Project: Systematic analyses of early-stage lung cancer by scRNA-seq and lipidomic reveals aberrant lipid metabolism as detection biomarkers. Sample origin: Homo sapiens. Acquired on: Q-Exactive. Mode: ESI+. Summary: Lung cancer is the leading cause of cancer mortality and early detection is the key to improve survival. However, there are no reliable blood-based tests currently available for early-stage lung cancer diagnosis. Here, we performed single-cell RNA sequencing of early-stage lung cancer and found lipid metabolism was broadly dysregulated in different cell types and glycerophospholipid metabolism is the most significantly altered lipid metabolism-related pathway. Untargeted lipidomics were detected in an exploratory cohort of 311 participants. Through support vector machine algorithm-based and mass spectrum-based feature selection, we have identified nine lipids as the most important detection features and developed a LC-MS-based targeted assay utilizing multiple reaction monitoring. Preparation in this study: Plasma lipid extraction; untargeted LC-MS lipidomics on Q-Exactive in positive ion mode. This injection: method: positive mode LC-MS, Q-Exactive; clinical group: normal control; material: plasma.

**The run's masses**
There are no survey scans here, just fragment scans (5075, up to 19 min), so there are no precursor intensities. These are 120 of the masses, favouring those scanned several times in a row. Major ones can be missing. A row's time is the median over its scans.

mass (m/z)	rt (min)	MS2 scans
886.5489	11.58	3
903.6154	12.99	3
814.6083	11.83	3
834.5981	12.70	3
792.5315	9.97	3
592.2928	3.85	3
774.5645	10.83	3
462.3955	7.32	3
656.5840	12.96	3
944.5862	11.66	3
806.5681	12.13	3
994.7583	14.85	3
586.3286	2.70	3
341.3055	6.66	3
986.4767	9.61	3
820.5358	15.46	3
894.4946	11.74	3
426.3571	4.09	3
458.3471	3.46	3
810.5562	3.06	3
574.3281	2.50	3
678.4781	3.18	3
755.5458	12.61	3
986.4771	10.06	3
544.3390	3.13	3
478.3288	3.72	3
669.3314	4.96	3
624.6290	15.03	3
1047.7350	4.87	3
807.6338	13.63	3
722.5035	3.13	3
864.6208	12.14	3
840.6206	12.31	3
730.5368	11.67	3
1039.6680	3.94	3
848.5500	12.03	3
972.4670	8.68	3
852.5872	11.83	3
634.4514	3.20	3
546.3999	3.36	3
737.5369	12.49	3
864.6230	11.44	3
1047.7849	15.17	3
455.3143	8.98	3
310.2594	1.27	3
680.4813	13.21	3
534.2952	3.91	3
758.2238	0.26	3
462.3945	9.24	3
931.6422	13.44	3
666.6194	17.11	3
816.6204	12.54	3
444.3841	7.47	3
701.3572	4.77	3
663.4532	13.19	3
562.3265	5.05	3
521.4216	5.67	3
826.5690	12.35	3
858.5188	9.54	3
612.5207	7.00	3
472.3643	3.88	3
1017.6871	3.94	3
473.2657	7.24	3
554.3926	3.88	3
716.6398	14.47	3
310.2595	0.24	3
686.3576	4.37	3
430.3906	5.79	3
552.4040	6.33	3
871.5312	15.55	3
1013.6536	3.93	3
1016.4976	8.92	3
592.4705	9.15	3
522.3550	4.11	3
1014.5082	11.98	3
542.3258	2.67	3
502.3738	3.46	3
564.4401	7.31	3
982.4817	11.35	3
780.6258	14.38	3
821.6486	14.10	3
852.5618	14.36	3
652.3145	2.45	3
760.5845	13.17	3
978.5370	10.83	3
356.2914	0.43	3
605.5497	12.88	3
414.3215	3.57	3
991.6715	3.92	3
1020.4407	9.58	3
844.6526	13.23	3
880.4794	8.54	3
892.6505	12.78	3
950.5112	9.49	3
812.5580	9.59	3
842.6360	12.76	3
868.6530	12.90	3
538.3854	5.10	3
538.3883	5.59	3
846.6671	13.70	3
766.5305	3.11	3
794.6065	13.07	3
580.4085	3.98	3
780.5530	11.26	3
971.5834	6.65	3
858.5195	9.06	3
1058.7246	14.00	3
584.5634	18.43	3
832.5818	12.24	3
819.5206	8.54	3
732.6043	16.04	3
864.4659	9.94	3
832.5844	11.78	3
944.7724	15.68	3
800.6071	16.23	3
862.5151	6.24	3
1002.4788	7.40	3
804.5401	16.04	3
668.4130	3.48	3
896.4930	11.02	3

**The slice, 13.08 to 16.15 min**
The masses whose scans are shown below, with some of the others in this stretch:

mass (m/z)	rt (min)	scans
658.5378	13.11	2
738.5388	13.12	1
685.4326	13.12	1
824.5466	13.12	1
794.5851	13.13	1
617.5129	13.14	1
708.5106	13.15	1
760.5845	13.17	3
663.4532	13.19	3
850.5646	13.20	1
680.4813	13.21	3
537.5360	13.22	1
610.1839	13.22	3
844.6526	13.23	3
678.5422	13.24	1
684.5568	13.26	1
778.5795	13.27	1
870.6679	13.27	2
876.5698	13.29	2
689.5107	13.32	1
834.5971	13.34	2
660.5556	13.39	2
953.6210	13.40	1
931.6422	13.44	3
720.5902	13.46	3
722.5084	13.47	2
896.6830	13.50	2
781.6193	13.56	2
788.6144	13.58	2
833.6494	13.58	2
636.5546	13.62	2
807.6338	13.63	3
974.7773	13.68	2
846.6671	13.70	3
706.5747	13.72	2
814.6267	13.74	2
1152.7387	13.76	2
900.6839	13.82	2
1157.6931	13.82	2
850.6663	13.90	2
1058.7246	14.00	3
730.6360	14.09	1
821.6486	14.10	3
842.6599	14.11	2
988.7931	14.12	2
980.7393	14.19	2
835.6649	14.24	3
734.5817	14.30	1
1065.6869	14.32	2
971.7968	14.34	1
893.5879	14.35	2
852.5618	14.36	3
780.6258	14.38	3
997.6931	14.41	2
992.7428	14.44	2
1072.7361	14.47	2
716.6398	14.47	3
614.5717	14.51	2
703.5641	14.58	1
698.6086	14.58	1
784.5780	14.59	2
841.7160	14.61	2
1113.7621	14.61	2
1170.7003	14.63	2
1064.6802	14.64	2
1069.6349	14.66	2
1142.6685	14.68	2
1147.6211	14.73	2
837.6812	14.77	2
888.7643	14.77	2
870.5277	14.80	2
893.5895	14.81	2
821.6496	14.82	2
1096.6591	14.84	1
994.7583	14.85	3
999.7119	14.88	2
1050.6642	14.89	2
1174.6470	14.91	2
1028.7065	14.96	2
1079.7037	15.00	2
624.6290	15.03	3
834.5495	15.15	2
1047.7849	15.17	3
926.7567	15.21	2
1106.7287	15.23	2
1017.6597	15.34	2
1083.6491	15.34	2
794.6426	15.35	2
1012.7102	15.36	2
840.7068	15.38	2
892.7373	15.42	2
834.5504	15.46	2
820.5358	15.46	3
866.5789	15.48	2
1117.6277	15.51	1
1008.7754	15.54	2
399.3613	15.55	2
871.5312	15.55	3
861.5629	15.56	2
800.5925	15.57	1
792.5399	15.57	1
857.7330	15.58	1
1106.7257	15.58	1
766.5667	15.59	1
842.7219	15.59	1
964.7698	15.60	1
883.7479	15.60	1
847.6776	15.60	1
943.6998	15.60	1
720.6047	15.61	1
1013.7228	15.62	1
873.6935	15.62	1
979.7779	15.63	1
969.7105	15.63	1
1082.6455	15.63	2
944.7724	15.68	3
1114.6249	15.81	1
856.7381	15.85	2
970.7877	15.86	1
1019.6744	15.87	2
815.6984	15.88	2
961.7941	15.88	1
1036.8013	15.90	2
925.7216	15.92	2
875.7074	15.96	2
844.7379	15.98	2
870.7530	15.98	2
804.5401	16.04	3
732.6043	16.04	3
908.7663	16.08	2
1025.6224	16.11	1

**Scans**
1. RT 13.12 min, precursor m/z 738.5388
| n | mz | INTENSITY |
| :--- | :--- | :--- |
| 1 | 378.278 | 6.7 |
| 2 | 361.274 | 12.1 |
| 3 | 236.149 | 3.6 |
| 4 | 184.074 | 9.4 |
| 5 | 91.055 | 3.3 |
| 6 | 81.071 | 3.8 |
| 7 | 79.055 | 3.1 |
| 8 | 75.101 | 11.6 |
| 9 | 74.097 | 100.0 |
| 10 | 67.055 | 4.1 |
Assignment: Tentative composition C42H77NO7P+. Class: Glycerophospholipids. This scan alone may not settle the call.
Peak formulas, by exact mass: 67.055 C5H7+; 74.097 C4H12N+; 361.274 C23H37O3+; 378.278 C19H41NO4P+

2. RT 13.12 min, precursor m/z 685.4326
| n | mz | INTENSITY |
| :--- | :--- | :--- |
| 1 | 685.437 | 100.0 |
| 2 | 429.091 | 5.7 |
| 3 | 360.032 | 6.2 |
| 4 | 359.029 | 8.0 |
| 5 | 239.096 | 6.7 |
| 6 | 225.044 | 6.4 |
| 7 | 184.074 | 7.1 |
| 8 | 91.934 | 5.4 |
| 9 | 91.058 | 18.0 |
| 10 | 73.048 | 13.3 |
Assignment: Reads as siloxane background ion.

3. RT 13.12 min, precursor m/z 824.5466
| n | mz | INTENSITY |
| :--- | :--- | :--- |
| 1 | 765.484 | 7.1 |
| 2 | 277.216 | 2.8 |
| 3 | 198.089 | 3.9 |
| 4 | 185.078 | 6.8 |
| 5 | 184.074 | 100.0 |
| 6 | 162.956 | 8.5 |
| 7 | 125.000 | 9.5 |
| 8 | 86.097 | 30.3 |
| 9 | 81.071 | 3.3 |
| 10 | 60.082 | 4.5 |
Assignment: Tentative composition C45H79NO10P+.
Peak formulas, by exact mass: 60.082 C3H10N+; 86.097 C5H12N+; 125.000 C2H6O4P+

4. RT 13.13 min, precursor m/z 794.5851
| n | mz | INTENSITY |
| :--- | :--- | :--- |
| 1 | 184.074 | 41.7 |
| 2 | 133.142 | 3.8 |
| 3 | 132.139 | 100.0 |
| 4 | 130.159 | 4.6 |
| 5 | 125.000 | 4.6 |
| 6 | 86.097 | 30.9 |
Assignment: Small ions: 132.139 C7H18NO+, 86.097 C5H12N+. Formula: undetermined. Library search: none.

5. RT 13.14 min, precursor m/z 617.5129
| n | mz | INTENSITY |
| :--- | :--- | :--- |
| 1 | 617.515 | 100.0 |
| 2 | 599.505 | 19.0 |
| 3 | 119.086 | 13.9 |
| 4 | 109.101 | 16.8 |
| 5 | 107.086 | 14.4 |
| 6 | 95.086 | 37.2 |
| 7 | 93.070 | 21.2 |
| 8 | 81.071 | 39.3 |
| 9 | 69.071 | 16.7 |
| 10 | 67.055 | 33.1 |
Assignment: Tentative composition C39H69O5+.
Peak formulas, by exact mass: 67.055 C5H7+; 69.071 C5H9+; 81.071 C6H9+; 93.070 C7H9+; 95.086 C7H11+; 107.086 C8H11+; 109.101 C8H13+; 119.086 C9H11+; 599.505 C39H67O4+ (H2O lost); 617.515 precursor

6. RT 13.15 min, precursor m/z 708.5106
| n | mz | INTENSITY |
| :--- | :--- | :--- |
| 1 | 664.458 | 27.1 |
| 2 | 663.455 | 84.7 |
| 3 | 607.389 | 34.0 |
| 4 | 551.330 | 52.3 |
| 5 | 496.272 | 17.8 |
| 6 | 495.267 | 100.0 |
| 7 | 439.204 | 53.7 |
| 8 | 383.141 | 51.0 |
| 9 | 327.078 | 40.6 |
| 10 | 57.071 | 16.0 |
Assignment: Mass differences fit C2H7N to 663.455. Small ions: 57.071 C4H9+. Formula: undetermined. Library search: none.

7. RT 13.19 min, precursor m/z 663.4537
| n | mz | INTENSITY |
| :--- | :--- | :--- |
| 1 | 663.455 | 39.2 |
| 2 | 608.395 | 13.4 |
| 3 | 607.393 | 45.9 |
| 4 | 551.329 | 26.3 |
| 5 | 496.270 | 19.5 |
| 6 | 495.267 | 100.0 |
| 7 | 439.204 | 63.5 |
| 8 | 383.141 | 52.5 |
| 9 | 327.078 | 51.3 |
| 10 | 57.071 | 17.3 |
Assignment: Putatively Tris(2,4-di-tert-butylphenyl)phosphate (C42H63O4P, [M+H]+): CC(C)(C)c1ccc(OP(=O)(Oc2ccc(C(C)(C)C)cc2C(C)(C)C)Oc2ccc(C(C)(C)C)cc2C(C)(C)C)c(C(C)(C)C)c1.
Peak formulas, by exact mass: 327.078 C18H16O4P+; 383.141 C22H24O4P+; 439.204 C26H32O4P+; 495.267 C30H40O4P+; 551.329 C34H48O4P+; 607.393 C38H56O4P+ (C4H8 lost); 663.455 precursor

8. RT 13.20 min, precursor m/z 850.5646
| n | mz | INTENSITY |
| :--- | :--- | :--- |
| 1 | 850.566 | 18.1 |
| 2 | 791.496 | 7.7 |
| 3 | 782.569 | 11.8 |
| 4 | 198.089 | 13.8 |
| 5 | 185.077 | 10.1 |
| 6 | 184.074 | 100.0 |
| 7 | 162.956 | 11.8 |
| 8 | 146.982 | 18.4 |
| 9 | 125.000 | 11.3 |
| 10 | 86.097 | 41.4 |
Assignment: Small ions: 86.097 C5H12N+. Formula: undetermined. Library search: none.

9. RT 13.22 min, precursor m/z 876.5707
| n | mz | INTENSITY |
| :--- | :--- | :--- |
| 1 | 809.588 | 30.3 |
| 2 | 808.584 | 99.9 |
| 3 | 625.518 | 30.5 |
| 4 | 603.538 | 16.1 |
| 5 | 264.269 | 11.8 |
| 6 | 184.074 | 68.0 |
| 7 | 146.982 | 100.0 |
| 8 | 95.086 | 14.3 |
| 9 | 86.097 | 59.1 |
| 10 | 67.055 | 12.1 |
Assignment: Small ions: 95.086 C7H11+, 86.097 C5H12N+, 67.055 C5H7+. Formula: undetermined. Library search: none.

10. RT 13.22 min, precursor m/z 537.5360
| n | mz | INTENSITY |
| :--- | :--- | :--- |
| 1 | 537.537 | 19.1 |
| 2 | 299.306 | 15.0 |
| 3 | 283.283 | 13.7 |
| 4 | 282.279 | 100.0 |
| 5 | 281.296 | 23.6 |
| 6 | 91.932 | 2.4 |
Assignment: [M+H]+ of C34H68N2O2; a weak lead is N-[2-(hexadecanoylamino)ethyl]hexadecanamide, CCCCCCCCCCCCCCCC(=O)NCCNC(=O)CCCCCCCCCCCCCCC or something close to it.
Peak formulas, by exact mass: 281.296 C18H37N2+; 282.279 C18H36NO+; 299.306 C18H39N2O+; 537.537 precursor

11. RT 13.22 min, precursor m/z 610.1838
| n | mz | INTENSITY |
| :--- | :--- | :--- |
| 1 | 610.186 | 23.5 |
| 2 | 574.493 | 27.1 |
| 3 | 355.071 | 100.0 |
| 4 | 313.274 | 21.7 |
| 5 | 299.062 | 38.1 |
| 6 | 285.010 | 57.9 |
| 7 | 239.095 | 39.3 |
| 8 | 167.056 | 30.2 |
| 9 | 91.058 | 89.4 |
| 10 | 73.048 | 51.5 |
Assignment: Reads as siloxane background ion.

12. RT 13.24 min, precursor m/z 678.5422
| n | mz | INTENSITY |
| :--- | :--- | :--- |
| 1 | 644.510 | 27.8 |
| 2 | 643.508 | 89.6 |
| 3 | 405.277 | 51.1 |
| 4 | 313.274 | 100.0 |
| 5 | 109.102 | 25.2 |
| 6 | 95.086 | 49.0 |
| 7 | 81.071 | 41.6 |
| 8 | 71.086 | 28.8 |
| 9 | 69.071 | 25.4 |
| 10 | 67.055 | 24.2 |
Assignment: Mass differences fit H2O + NH3 to 643.508. Small ions: 109.102 C8H13+, 95.086 C7H11+, 81.071 C6H9+, 71.086 C5H11+, 69.071 C5H9+, 67.055 C5H7+. Tentative formulas, best first: C37H77NO7P+ 0.44. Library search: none.

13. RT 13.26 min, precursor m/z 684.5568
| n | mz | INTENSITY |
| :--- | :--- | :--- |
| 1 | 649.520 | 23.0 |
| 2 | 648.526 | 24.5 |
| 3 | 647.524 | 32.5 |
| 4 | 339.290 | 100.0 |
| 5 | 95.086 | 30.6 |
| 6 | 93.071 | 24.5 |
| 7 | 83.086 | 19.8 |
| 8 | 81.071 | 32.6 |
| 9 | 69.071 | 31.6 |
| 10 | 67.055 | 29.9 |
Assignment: Lipid: DG 18:1_22:6 (C43H70O5, [M+NH4]+).
Peak formulas, by exact mass: 67.055 C5H7+; 69.071 C5H9+; 81.071 C6H9+; 83.086 C6H11+; 93.071 C7H9+; 95.086 C7H11+; 339.290 C21H39O3+; 649.520 C43H69O4+ (H2O + NH3 lost)

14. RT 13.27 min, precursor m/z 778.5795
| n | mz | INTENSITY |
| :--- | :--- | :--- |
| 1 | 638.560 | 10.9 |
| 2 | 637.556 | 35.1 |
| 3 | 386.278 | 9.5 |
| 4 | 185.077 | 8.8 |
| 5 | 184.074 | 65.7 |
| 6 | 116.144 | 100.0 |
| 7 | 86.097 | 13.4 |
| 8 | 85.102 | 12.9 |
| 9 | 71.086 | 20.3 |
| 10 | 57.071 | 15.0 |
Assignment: Tentative composition C45H81NO7P+. This scan alone may not settle the call.
Peak formulas, by exact mass: 57.071 C4H9+; 71.086 C5H11+; 85.102 C6H13+; 86.097 C5H12N+; 116.144 C7H18N+

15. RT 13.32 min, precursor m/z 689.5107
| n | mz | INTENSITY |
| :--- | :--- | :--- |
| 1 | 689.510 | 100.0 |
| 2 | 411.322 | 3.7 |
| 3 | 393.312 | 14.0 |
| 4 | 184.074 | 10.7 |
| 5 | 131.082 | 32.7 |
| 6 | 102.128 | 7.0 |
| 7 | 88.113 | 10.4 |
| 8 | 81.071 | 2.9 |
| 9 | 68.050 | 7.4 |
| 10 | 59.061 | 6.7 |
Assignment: Elutes with scan 13, and the two masses fit one molecule, C43H70O5, as [M+NH4]+ there and [M+Na]+ here. Going by this scan only: Small ions: 131.082 C5H11N2O2+, 102.128 C6H16N+, 88.113 C5H14N+, 81.071 C6H9+, 68.050 C4H6N+, 59.061 C2H7N2+. Formula: undetermined. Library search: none.

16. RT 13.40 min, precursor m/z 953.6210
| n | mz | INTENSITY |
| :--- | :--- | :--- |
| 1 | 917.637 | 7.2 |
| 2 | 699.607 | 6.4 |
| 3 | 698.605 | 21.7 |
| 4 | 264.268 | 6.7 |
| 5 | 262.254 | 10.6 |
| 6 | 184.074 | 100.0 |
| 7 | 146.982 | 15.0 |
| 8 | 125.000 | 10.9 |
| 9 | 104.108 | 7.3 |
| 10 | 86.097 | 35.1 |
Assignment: Small ions: 104.108 C5H14NO+, 86.097 C5H12N+. Formula: undetermined. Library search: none.

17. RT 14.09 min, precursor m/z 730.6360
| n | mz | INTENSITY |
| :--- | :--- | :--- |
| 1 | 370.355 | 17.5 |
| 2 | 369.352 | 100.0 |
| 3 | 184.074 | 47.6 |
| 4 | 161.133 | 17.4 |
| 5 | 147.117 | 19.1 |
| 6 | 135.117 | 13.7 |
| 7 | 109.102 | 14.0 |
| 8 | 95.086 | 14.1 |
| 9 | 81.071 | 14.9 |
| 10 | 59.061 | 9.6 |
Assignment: Small ions: 147.117 C11H15+, 135.117 C10H15+, 109.102 C8H13+, 95.086 C7H11+, 81.071 C6H9+, 59.061 C2H7N2+. Formula: undetermined. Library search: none.

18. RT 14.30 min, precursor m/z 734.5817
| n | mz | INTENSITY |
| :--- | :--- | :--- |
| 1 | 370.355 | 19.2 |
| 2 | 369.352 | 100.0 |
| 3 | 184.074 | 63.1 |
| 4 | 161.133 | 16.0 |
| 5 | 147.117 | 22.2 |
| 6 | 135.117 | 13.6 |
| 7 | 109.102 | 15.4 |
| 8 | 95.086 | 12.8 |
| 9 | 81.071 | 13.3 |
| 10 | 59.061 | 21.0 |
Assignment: Small ions: 135.117 C10H15+, 109.102 C8H13+, 95.086 C7H11+, 81.071 C6H9+, 59.061 C2H7N2+. Formula: undetermined. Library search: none.

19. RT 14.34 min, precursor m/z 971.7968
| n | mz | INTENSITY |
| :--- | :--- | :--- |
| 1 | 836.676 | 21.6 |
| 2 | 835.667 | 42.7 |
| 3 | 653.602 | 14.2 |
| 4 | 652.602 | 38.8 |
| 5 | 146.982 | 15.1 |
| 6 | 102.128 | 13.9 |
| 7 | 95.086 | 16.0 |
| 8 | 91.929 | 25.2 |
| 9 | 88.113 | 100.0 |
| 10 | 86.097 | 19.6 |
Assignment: Small ions: 102.128 C6H16N+, 95.086 C7H11+, 88.113 C5H14N+, 86.097 C5H12N+. Formula: undetermined. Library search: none.

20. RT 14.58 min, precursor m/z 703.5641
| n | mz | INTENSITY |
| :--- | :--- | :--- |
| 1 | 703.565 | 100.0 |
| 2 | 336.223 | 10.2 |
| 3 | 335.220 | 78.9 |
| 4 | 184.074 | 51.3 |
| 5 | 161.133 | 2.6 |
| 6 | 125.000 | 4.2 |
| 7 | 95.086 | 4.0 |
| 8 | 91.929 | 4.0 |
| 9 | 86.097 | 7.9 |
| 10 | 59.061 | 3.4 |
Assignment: Small ions: 95.086 C7H11+, 86.097 C5H12N+. Formula: undetermined. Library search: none.

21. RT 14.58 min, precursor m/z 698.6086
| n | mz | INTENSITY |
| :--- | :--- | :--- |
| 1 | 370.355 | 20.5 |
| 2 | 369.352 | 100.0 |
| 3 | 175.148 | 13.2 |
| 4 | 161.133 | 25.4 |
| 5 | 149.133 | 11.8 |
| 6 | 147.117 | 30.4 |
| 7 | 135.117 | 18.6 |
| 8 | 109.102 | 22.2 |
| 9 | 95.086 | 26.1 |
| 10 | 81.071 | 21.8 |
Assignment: Ion C45H80NO4+, likely [M+NH4]+ of C45H76O4; structure open.
Peak formulas, by exact mass: 81.071 C6H9+; 95.086 C7H11+; 109.102 C8H13+; 135.117 C10H15+; 147.117 C11H15+; 149.133 C11H17+; 161.133 C12H17+; 175.148 C13H19+; 369.352 C27H45+

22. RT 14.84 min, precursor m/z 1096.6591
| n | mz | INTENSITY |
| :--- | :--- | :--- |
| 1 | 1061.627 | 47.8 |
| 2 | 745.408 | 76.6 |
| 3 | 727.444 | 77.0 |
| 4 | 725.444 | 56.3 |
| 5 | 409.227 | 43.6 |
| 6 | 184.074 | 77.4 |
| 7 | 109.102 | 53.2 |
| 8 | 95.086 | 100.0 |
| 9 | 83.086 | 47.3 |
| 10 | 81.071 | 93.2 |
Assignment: Mass differences fit H2O + NH3 to 1061.627. Small ions: 109.102 C8H13+, 95.086 C7H11+, 83.086 C6H11+, 81.071 C6H9+. Formula: undetermined. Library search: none.

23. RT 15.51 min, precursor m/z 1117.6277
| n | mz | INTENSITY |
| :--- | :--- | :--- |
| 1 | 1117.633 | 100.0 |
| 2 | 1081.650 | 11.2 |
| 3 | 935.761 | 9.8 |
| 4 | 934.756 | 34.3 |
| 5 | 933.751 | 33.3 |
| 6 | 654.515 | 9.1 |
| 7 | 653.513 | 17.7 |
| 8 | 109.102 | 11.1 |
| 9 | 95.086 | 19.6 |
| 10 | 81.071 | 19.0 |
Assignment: Small ions: 109.102 C8H13+, 95.086 C7H11+, 81.071 C6H9+. Formula: undetermined. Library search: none.

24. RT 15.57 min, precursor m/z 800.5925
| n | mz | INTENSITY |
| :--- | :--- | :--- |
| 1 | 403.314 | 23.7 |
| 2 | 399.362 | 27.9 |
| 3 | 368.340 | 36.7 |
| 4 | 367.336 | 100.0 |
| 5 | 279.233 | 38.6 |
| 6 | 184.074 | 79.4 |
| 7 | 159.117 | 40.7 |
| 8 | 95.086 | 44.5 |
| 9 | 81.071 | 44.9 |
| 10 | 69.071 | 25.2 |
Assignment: Small ions: 95.086 C7H11+, 81.071 C6H9+, 69.071 C5H9+. Formula: undetermined. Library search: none.

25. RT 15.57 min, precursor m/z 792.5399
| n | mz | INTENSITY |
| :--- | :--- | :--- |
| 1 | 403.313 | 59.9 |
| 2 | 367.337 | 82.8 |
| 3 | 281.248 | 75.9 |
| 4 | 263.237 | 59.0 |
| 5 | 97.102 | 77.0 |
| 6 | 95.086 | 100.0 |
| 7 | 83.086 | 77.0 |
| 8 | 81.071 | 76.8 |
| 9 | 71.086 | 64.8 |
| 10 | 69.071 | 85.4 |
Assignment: Small ions: 97.102 C7H13+, 95.086 C7H11+, 83.086 C6H11+, 81.071 C6H9+, 71.086 C5H11+, 69.071 C5H9+. Formula: undetermined. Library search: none.

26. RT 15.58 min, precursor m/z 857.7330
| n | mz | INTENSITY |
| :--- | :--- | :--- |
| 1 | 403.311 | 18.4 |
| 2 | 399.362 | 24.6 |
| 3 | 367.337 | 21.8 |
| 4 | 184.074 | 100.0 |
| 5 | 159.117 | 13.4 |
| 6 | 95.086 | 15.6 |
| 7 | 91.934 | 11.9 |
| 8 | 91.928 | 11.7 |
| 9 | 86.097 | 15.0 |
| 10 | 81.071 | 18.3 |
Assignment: Small ions: 95.086 C7H11+, 86.097 C5H12N+, 81.071 C6H9+. Formula: undetermined. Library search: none.

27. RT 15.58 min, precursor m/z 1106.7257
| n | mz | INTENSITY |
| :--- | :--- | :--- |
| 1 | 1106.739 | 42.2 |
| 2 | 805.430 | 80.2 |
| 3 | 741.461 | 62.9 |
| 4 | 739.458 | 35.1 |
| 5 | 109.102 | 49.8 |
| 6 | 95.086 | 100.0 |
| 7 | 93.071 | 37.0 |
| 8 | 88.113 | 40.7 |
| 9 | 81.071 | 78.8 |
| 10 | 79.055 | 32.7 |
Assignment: Small ions: 109.102 C8H13+, 95.086 C7H11+, 93.071 C7H9+, 88.113 C5H14N+, 81.071 C6H9+, 79.055 C6H7+. Formula: undetermined. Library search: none.

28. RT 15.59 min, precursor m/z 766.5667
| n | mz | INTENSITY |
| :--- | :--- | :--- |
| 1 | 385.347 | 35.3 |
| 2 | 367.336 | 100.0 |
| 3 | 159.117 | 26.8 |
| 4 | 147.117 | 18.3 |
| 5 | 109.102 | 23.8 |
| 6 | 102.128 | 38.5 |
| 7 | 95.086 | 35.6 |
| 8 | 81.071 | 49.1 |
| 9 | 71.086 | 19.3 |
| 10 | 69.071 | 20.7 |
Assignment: Small ions: 109.102 C8H13+, 102.128 C6H16N+, 95.086 C7H11+, 81.071 C6H9+, 71.086 C5H11+, 69.071 C5H9+. Formula: undetermined. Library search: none.

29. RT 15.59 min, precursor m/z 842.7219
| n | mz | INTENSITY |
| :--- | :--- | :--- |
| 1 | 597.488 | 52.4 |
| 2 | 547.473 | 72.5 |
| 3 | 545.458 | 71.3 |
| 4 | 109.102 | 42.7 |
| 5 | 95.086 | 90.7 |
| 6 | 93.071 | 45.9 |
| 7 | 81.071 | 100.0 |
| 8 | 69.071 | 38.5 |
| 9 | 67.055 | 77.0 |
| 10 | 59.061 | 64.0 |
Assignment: Lipid: TG 50:5 (C53H92O6, [M+NH4]+).
Peak formulas, by exact mass: 67.055 C5H7+; 69.071 C5H9+; 81.071 C6H9+; 93.071 C7H9+; 95.086 C7H11+; 109.102 C8H13+; 545.458 C35H61O4+; 547.473 C35H63O4+; 597.488 C39H65O4+

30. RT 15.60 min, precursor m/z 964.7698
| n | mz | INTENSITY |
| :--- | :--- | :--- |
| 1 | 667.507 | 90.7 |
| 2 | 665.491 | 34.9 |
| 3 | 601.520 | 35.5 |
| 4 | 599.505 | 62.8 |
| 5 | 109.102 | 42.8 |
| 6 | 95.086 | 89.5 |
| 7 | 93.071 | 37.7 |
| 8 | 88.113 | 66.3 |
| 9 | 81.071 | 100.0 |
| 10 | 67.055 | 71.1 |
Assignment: Small ions: 109.102 C8H13+, 95.086 C7H11+, 93.071 C7H9+, 88.113 C5H14N+, 81.071 C6H9+, 67.055 C5H7+. Formula: undetermined. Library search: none.

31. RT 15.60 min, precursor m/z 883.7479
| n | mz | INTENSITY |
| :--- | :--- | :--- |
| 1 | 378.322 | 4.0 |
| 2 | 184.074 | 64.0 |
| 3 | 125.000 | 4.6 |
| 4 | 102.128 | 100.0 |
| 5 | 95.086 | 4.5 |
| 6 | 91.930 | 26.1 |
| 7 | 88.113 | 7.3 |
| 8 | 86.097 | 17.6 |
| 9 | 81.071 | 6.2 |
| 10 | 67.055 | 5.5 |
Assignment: Small ions: 102.128 C6H16N+, 88.113 C5H14N+, 86.097 C5H12N+, 81.071 C6H9+, 67.055 C5H7+. Formula: undetermined. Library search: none.

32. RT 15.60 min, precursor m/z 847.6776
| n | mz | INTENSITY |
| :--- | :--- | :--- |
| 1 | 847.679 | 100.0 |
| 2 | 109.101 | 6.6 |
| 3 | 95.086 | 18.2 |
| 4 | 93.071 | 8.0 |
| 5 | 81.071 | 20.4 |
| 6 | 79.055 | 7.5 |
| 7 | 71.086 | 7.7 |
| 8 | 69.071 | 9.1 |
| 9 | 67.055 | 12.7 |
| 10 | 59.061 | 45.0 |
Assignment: Elutes with scan 29, and the two masses fit one molecule, C53H92O6, as [M+NH4]+ there and [M+Na]+ here. The ion is then C53H92NaO6+.
Peak formulas, by exact mass: 67.055 C5H7+; 69.071 C5H9+; 71.086 C5H11+; 79.055 C6H7+; 81.071 C6H9+; 93.071 C7H9+; 95.086 C7H11+; 109.101 C8H13+; 847.679 precursor

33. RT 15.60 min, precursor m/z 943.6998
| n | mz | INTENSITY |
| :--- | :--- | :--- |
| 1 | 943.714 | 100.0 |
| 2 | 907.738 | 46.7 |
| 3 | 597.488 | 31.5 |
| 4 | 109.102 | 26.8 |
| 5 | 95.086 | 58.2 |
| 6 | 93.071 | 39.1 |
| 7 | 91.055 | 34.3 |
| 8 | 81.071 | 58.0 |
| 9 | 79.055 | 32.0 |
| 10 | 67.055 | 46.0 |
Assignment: Ion C58H96NaO8+, likely [2M+Na]+ of C29H48O4; structure open. Class: Benzene and substituted derivatives. Another ion of the same compound would help confirm this.
Peak formulas, by exact mass: 67.055 C5H7+; 79.055 C6H7+; 81.071 C6H9+; 91.055 C7H7+; 93.071 C7H9+; 95.086 C7H11+; 109.102 C8H13+; 943.714 precursor

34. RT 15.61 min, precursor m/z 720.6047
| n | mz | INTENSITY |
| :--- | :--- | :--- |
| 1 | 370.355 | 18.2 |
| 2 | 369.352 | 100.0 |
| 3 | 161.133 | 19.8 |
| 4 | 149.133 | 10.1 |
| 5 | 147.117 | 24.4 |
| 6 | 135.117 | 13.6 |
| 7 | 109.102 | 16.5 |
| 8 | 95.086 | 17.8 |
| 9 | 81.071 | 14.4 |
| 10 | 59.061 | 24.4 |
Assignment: Small ions: 109.102 C8H13+, 95.086 C7H11+, 81.071 C6H9+, 59.061 C2H7N2+. Formula: undetermined. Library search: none.

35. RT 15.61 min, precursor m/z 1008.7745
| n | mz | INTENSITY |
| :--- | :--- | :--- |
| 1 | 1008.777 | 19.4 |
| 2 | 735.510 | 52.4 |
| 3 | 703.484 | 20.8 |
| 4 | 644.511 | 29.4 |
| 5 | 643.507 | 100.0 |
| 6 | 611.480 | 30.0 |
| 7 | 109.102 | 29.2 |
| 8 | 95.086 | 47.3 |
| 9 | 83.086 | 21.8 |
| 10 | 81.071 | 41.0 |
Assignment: Small ions: 109.102 C8H13+, 95.086 C7H11+, 83.086 C6H11+, 81.071 C6H9+. Formula: undetermined. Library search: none.

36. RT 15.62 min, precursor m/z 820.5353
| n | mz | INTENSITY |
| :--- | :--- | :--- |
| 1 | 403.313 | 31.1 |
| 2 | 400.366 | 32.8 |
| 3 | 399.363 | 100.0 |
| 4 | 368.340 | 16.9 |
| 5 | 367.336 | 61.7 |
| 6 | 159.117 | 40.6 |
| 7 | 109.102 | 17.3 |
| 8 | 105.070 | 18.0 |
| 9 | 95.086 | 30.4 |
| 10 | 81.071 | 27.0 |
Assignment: Small ions: 109.102 C8H13+, 105.070 C8H9+, 95.086 C7H11+, 81.071 C6H9+. Formula: undetermined. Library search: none.

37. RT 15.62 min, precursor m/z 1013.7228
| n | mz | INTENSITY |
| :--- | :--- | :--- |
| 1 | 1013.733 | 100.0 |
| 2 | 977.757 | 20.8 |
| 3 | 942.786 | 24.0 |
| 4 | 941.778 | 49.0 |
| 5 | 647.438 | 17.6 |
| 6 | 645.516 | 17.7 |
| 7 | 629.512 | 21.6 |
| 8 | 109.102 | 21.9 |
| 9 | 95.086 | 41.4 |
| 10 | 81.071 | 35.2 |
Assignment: Small ions: 109.102 C8H13+, 95.086 C7H11+, 81.071 C6H9+. Formula: undetermined. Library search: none.

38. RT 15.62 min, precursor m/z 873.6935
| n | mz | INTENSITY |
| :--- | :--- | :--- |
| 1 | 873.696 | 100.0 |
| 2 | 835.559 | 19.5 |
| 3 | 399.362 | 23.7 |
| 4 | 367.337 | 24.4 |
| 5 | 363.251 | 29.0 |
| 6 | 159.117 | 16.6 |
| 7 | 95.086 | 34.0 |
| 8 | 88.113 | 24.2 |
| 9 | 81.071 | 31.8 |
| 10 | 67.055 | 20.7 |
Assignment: Tentative composition C55H94NaO6+.
Peak formulas, by exact mass: 67.055 C5H7+; 81.071 C6H9+; 95.086 C7H11+; 159.117 C12H15+; 363.251 C20H36NaO4+; 873.696 precursor

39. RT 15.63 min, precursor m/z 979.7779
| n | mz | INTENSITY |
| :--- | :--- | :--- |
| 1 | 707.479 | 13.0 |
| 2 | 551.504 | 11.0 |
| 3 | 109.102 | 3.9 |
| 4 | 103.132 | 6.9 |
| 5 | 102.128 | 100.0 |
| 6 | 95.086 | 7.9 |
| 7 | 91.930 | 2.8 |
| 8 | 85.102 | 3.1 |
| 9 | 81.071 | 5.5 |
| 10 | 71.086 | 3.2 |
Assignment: Tentative composition C65H103O6+. Another ion of the same compound would help confirm this. Some main peaks are unassigned, so the spectrum may be mixed.

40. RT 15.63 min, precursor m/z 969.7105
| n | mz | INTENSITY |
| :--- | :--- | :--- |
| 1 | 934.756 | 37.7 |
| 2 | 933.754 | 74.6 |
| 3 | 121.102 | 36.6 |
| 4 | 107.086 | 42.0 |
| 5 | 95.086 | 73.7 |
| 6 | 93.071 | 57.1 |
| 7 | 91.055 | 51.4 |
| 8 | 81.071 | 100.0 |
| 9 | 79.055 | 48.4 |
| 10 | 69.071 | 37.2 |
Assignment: Small ions: 121.102 C9H13+, 107.086 C8H11+, 95.086 C7H11+, 93.071 C7H9+, 91.055 C7H7+, 81.071 C6H9+, 79.055 C6H7+, 69.071 C5H9+. Formula: undetermined. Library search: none.

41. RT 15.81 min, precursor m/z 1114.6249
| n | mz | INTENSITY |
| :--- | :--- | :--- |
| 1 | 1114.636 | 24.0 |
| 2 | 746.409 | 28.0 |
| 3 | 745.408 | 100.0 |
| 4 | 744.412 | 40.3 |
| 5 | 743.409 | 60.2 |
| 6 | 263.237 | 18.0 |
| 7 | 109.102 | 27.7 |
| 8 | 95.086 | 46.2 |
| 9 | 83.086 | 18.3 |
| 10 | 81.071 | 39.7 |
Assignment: Small ions: 109.102 C8H13+, 95.086 C7H11+, 83.086 C6H11+, 81.071 C6H9+. Formula: undetermined. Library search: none.

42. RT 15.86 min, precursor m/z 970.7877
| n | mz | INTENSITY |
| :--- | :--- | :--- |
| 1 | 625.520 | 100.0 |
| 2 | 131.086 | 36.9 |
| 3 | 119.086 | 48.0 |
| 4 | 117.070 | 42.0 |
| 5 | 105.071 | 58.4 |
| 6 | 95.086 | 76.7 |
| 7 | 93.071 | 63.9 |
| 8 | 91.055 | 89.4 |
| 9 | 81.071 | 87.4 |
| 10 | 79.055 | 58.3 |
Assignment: Level 3: TG 60:11 | C63H100O6 | [M+NH4]+. Only the total of carbons and double bonds is known.
Peak formulas, by exact mass: 79.055 C6H7+; 81.071 C6H9+; 91.055 C7H7+; 93.071 C7H9+; 95.086 C7H11+; 105.071 C8H9+; 117.070 C9H9+; 119.086 C9H11+; 131.086 C10H11+; 625.520 C41H69O4+

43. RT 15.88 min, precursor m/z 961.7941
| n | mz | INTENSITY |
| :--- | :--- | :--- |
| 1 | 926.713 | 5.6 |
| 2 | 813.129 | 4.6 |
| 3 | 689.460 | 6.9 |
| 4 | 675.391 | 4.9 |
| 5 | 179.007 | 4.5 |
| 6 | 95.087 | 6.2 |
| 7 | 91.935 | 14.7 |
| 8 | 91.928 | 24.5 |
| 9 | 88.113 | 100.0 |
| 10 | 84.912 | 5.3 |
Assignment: The ion is C61H105N2O6+. Another ion of the same compound would help confirm this.
Peak formulas, by exact mass: 88.113 C5H14N+; 95.087 C7H11+

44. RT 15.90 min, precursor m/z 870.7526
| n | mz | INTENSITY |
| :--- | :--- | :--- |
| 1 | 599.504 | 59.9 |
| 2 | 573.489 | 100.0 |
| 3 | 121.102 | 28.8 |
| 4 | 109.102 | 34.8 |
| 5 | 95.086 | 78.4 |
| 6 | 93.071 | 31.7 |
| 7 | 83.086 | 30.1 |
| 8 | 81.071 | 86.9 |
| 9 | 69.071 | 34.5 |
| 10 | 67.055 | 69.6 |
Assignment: Level 3: TG 52:5 | C55H96O6 | [M+NH4]+.
Peak formulas, by exact mass: 67.055 C5H7+; 69.071 C5H9+; 81.071 C6H9+; 83.086 C6H11+; 93.071 C7H9+; 95.086 C7H11+; 109.102 C8H13+; 121.102 C9H13+; 573.489 C37H65O4+; 599.504 C39H67O4+

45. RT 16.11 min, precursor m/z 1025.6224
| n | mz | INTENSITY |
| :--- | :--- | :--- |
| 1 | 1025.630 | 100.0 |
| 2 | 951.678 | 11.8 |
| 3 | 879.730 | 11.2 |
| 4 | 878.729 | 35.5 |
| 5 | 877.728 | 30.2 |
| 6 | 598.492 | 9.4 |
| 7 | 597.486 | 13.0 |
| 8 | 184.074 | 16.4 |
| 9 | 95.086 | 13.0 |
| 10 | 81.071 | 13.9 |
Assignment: Small ions: 95.086 C7H11+, 81.071 C6H9+. Formula: undetermined. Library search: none.

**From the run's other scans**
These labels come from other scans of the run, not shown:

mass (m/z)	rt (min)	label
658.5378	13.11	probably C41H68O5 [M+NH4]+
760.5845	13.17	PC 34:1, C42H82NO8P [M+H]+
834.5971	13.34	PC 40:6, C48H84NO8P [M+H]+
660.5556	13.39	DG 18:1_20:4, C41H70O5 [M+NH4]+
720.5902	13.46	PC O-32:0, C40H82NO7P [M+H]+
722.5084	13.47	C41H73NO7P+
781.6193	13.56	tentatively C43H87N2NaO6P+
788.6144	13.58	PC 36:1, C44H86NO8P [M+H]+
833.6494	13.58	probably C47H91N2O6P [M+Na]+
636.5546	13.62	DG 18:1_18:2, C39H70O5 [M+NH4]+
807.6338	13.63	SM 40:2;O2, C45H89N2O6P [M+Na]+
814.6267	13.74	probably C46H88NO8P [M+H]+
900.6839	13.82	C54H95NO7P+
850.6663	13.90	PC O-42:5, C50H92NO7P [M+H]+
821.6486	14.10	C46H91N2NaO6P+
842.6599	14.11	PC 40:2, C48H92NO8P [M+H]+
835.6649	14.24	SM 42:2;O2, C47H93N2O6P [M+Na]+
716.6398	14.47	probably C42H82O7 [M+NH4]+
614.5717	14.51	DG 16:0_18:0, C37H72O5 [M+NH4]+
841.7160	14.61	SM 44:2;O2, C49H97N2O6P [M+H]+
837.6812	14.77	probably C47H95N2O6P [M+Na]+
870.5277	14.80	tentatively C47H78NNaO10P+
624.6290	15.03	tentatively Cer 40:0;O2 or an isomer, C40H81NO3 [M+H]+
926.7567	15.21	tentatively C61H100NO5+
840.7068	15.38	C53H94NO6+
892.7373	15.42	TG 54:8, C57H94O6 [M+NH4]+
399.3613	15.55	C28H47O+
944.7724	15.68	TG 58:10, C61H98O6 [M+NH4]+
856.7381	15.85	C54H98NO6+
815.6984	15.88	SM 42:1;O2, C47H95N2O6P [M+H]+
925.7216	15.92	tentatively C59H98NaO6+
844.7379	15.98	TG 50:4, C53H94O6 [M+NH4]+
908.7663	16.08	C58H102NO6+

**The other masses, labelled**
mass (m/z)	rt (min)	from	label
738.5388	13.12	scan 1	tentatively C42H77NO7P+
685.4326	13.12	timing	probably [M+Na]+ of the molecule that gives 663.4532 (putatively Tris(2,4-di-tert-butylphenyl)phosphate), usually a lab contaminant
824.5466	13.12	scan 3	tentatively C45H79NO10P+
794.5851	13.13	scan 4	unassigned
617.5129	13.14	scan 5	tentatively C39H69O5+
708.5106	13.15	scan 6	unassigned
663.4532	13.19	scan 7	putatively Tris(2,4-di-tert-butylphenyl)phosphate, C42H63O4P [M+H]+, usually a lab contaminant
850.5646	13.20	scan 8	unassigned
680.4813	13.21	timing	probably [M+NH4]+ of the molecule that gives 663.4532 (putatively Tris(2,4-di-tert-butylphenyl)phosphate), usually a lab contaminant
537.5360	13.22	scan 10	tentatively N-[2-(hexadecanoylamino)ethyl]hexadecanamide or an isomer, C34H68N2O2 [M+H]+, usually a lab contaminant
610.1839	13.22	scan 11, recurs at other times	probably a siloxane background ion (perhaps background, or a peak's tail)
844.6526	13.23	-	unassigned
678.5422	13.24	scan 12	unassigned
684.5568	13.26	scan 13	DG 18:1_22:6, C43H70O5 [M+NH4]+
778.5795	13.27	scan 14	tentatively C45H81NO7P+
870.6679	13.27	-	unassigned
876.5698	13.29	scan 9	unassigned
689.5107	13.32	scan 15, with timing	probably [M+Na]+ of the molecule that gives 684.5568 (DG 18:1_22:6)
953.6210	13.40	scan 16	unassigned
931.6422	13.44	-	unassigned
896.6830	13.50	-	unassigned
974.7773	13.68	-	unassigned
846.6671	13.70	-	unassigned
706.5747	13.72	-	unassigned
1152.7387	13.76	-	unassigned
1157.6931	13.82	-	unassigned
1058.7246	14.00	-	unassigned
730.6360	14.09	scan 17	unassigned
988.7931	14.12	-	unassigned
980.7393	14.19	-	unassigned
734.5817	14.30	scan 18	unassigned
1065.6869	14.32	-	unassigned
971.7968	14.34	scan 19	unassigned
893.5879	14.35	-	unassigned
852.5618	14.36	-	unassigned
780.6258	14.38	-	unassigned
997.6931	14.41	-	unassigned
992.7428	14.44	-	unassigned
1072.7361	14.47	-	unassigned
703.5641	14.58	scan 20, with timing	probably [M+Na]+ of the molecule that gives 698.6086 (C45H76O4)
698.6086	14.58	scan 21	probably C45H76O4 [M+NH4]+
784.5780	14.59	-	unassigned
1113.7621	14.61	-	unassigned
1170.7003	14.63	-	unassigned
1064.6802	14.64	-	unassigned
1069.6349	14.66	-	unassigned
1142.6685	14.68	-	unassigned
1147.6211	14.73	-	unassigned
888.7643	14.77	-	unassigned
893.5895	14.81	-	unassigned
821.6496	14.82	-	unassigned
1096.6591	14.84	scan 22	unassigned
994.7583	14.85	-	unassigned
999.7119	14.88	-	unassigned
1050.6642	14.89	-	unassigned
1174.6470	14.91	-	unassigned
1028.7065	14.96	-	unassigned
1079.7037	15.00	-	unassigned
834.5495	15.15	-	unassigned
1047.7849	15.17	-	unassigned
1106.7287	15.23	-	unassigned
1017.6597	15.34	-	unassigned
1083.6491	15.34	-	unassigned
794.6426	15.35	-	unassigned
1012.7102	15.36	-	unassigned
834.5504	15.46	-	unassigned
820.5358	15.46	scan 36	unassigned
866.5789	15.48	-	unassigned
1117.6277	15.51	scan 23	unassigned
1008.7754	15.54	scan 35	unassigned
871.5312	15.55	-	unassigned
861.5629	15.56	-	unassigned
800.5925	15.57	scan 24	unassigned
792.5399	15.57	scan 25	unassigned
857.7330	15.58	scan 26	unassigned
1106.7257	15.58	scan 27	unassigned
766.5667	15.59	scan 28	unassigned
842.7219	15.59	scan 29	TG 50:5, C53H92O6 [M+NH4]+
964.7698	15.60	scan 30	unassigned
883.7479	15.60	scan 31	unassigned
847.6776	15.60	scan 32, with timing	probably [M+Na]+ of the molecule that gives 842.7219 (TG 50:5)
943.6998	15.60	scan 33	probably C29H48O4 [2M+Na]+
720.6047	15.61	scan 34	unassigned
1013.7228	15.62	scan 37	unassigned
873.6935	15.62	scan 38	tentatively C55H94NaO6+
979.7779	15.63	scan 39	tentatively C65H103O6+ (the spectrum may be mixed)
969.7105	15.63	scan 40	unassigned
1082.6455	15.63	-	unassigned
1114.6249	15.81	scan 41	unassigned
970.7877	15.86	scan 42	TG 60:11, C63H100O6 [M+NH4]+
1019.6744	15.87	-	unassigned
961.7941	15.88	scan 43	probably C61H105N2O6+
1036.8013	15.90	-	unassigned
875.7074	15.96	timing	probably [M+Na]+ of the molecule that gives 870.7530 (TG 52:5)
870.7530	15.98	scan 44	TG 52:5, C55H96O6 [M+NH4]+
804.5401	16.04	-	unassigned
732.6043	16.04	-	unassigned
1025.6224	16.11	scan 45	unassigned

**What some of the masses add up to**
- At 13.19 min, 3 masses probably come from one molecule, putatively Tris(2,4-di-tert-butylphenyl)phosphate (C42H63O4P), usually a lab contaminant: 663.4532 [M+H]+, 685.4326 [M+Na]+ and 680.4813 [M+NH4]+.
- At 13.26 min, 2 masses probably come from one molecule, DG 18:1_22:6 (C43H70O5): 684.5568 [M+NH4]+ and 689.5107 [M+Na]+.
- At 14.58 min, 2 masses probably come from one molecule, C45H76O4: 698.6086 [M+NH4]+ and 703.5641 [M+Na]+.
- At 15.59 min, 2 masses probably come from one molecule, TG 50:5 (C53H92O6): 842.7219 [M+NH4]+ and 847.6776 [M+Na]+.
- At 15.98 min, 2 masses probably come from one molecule, TG 52:5 (C55H96O6): 870.7530 [M+NH4]+ and 875.7074 [M+Na]+.